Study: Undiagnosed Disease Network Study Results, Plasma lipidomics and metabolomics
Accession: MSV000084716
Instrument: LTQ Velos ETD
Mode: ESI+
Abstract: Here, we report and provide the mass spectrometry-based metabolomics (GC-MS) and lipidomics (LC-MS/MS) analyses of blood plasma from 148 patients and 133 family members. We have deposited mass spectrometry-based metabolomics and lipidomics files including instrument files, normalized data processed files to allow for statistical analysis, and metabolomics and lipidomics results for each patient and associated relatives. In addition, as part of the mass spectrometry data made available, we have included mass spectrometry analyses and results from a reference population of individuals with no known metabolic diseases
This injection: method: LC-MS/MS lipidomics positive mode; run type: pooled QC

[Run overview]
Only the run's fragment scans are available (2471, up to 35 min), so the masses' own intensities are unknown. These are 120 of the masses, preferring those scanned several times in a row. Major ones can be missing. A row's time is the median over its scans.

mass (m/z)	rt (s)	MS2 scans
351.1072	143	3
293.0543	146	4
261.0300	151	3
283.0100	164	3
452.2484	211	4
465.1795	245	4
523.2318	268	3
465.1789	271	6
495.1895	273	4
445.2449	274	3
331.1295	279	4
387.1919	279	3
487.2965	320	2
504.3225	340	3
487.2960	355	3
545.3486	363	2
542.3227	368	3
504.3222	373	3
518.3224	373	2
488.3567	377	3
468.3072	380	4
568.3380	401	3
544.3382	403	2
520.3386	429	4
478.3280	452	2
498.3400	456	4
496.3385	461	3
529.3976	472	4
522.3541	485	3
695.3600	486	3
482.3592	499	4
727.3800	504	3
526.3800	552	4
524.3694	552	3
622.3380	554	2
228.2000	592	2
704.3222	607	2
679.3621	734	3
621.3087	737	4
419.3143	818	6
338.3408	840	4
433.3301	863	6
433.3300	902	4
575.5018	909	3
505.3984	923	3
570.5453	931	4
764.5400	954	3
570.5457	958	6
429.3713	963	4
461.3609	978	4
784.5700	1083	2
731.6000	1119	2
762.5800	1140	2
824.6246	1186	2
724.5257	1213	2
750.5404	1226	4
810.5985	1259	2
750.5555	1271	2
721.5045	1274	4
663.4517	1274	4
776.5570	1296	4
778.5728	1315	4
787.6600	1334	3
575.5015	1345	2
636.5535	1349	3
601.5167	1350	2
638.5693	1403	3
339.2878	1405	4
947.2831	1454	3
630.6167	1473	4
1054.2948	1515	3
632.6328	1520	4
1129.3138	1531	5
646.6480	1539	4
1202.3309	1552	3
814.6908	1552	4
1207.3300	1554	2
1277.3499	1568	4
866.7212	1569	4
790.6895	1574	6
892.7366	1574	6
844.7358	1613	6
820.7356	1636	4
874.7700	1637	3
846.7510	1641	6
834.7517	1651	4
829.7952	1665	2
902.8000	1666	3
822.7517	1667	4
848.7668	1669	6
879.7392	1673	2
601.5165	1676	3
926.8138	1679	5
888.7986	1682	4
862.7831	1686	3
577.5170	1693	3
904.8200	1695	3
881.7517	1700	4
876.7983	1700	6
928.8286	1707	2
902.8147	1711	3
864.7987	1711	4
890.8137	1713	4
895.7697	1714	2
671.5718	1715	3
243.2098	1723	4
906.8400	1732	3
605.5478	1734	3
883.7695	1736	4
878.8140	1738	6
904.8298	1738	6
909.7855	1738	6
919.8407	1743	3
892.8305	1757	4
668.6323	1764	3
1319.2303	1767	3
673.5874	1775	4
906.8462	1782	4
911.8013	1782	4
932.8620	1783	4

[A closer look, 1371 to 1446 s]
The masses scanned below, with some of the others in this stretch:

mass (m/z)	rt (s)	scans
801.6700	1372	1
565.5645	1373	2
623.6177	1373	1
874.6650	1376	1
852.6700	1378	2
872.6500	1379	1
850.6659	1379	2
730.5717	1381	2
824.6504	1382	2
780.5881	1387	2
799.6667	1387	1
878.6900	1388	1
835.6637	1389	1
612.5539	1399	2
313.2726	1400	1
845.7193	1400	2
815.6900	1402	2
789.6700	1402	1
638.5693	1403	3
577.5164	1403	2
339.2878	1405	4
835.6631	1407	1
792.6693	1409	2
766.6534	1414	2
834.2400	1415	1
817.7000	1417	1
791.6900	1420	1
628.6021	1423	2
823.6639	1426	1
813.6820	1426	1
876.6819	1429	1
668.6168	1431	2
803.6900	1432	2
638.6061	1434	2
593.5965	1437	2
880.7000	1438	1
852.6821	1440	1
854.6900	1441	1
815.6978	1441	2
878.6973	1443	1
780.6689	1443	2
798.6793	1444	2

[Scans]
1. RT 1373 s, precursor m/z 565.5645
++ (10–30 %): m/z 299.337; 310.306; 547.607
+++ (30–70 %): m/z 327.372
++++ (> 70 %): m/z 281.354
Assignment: The ion is C36H73N2O2+. A better scan would help confirm this. Much of the strong signal is not assigned to this ion.

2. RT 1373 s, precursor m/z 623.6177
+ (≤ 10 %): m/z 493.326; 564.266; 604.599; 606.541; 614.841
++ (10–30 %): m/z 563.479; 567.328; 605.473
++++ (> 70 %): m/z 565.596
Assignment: Likely inorganic or metal-containing ion. A better scan would help confirm this.

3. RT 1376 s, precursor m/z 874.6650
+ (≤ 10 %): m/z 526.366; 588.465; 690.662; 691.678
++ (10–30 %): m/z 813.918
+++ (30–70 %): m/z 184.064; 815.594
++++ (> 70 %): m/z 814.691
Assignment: Tentative composition C52H93NO7P+. A better scan would help confirm this.

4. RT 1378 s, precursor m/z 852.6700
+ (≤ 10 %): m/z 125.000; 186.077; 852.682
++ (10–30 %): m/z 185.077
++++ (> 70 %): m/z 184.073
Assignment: Probably PC O-42:5, C50H92NO7P, as [M+H]+. The selected precursor is its M+2 isotope peak.

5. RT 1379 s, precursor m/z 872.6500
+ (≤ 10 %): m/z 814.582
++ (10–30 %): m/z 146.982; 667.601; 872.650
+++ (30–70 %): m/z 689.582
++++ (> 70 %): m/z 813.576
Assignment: C50H92NNaO7P+; most likely C50H92NO7P as [M+Na]+. No structure assigned. Likely class: Glycerophospholipids.
Assigned peaks:
  146.982 C2H5NaO4P+
  667.601 C45H79O3+
  813.576 C47H83NaO7P+
  872.650 C50H92NNaO7P+ (precursor)

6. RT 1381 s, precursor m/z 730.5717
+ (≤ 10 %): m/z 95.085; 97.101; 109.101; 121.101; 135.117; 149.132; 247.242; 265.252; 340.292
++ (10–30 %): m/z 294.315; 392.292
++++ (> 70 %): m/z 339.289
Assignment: The ion is C41H81NO7P+. Likely class: Glycerophospholipids.
Assigned peaks:
  294.315 C20H40N+
  339.289 C21H39O3+
  392.292 C20H43NO4P+

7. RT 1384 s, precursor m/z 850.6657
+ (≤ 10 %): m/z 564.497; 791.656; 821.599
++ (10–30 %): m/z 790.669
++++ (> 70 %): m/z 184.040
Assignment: Elutes with scan 5, and the two masses fit one molecule, C50H92NO7P, as [M+Na]+ there and [M+H]+ here. That would make the ion C50H93NO7P+.
Assigned peaks:
  184.040 C11H6NO2+

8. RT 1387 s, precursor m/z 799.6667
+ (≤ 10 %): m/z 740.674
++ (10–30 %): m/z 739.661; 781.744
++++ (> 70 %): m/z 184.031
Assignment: C46H92N2O6P+; most likely C46H91N2O6P as [M+H]+. No structure assigned. A better scan would help confirm this.

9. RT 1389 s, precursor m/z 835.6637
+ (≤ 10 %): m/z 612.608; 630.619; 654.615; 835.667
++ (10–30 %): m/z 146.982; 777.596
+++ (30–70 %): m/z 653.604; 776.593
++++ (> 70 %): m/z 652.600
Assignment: [M+Na]+ of SM 42:2;O2, C47H93N2O6P.
Assigned peaks:
  146.982 C2H5NaO4P+
  776.593 C44H84NNaO6P+
  835.667 C47H93N2NaO6P+ (precursor)

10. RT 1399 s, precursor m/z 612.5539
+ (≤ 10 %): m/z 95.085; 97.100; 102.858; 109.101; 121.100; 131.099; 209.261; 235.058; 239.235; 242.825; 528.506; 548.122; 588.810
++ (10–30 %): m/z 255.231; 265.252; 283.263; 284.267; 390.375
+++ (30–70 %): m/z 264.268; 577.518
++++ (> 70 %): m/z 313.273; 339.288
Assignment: The ion is C37H74NO5+. Likely class: Glycerolipids.
Assigned peaks:
  95.085 C7H11+
  97.100 C7H13+
  109.101 C8H13+
  255.231 C16H31O2+
  264.268 C18H34N+
  265.252 C18H33O+
  283.263 C18H35O2+
  313.273 C19H37O3+
  339.288 C21H39O3+
  577.518 C37H69O4+

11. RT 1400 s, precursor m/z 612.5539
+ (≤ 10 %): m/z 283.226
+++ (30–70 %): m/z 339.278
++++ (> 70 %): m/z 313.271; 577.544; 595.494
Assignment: The ion is C37H74NO5+.

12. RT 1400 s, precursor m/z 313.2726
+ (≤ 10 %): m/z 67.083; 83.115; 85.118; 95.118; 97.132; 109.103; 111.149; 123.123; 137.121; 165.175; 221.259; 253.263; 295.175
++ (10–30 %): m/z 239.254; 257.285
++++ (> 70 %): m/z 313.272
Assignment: The ion is C19H37O3+. A better scan would help confirm this.

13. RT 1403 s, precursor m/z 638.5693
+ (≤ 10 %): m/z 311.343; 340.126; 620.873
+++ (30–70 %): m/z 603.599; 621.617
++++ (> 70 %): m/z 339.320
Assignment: The ion is C39H76NO5+. A better scan would help confirm this. Much of the strong signal is not assigned to this ion.

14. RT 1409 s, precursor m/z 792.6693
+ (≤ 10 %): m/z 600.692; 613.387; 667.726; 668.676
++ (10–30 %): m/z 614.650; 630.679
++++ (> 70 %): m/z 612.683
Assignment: Tentative composition C48H90NO7+. A better scan would help confirm this.

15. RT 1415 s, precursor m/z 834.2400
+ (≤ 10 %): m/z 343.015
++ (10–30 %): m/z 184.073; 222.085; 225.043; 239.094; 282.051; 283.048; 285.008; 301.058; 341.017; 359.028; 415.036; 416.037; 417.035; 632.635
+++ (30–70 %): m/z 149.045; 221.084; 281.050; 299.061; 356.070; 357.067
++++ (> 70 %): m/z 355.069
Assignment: Low-mass fragments fit 149.045 C5H9O5+.

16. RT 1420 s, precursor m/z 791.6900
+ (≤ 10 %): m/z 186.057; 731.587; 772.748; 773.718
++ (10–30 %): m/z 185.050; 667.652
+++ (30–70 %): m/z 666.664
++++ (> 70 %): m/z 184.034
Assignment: Tentative composition C45H94N2O6P+. The selected precursor is its M+2 isotope peak.

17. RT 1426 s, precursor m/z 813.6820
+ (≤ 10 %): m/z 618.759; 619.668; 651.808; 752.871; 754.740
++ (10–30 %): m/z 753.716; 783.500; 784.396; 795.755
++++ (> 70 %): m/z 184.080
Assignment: The ion is C47H94N2O6P+. A better scan would help confirm this.

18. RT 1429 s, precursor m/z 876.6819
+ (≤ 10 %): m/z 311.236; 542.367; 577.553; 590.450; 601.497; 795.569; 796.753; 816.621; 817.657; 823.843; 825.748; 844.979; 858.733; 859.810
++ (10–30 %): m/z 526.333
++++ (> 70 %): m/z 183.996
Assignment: Tentative composition C52H95NO7P+. A better scan would help confirm this.

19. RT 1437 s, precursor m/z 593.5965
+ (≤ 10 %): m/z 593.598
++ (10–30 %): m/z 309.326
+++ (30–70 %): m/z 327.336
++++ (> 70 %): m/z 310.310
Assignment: [M+H]+ of C38H76N2O2; probably CCCCCCCCCCCCCCCCCC(=O)NCCNC(=O)CCCCCCCCCCCCCCCCC or a near isomer. Likely class: Fatty Acyls.
Assigned peaks:
  309.326 C20H41N2+
  310.310 C20H40NO+
  327.336 C20H43N2O+
  593.598 C38H77N2O2+ (precursor)

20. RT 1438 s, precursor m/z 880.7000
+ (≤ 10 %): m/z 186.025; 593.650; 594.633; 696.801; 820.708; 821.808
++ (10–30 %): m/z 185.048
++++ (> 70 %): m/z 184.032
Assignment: Tentative composition C52H97NO7P+. The selected precursor is its M+2 isotope peak.

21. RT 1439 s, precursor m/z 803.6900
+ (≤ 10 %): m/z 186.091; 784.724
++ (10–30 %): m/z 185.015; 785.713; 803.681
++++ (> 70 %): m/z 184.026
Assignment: Tentative composition C46H94N2O6P+. The selected precursor is its M+2 isotope peak.

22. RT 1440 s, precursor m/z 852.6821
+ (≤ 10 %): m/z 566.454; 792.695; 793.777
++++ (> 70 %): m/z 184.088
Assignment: Tentative composition C50H95NO7P+.

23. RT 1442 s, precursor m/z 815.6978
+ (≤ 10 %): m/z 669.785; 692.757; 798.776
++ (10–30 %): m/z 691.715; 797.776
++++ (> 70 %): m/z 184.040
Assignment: Tentative composition C47H96N2O6P+. A better scan would help confirm this.

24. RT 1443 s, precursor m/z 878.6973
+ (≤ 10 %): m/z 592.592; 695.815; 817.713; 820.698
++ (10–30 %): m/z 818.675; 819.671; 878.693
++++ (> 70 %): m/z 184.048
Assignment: Tentative composition C52H97NO7P+. A better scan would help confirm this.

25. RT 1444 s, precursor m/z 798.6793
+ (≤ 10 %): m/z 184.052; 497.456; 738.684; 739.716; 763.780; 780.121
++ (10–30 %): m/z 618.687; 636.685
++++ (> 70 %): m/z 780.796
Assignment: The ion is C47H92NO8+. A better scan would help confirm this.

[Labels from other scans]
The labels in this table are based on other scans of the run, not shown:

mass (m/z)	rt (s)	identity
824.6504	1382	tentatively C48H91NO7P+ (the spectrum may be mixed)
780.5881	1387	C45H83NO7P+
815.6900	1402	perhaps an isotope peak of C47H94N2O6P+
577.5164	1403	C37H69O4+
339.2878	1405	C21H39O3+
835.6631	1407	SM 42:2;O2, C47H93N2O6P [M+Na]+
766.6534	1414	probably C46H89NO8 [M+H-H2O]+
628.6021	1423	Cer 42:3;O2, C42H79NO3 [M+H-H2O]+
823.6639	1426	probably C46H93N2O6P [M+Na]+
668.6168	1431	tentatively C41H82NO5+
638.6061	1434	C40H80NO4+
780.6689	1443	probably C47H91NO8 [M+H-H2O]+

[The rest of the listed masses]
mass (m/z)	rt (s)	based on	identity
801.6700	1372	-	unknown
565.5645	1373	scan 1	probably C36H73N2O2+ (the spectrum may be mixed)
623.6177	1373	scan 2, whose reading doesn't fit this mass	unknown
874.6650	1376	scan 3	tentatively C52H93NO7P+
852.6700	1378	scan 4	perhaps an isotope peak of C50H93NO7P+
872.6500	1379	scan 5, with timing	probably [M+Na]+ of the molecule that gives 850.6659 (C50H92NO7P)
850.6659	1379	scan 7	probably C50H92NO7P [M+H]+
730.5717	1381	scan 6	C41H81NO7P+
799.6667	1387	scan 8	probably C46H91N2O6P [M+H]+
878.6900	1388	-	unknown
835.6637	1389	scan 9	SM 42:2;O2, C47H93N2O6P [M+Na]+
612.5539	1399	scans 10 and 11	C37H74NO5+
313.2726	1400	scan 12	probably C19H37O3+
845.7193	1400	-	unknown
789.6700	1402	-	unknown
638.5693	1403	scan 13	probably C39H76NO5+ (the spectrum may be mixed)
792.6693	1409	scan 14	tentatively C48H90NO7+
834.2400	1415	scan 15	unknown
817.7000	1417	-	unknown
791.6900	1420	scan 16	perhaps an isotope peak of C45H94N2O6P+
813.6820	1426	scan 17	probably C47H94N2O6P+
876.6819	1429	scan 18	tentatively C52H95NO7P+
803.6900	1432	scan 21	perhaps an isotope peak of C46H94N2O6P+
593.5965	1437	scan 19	likely CCCCCCCCCCCCCCCCCC(=O)NCCNC(=O)CCCCCCCCCCCCCCCCC or an isomer, C38H76N2O2 [M+H]+, usually a lab contaminant
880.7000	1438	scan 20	perhaps an isotope peak of C52H97NO7P+
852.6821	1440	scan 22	tentatively C50H95NO7P+
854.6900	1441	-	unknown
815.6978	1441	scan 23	tentatively C47H96N2O6P+
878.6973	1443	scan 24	tentatively C52H97NO7P+
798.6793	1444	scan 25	probably C47H92NO8+

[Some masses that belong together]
- At 1379 s, 2 masses probably come from one molecule, C50H92NO7P: 850.6659 [M+H]+ and 872.6500 [M+Na]+.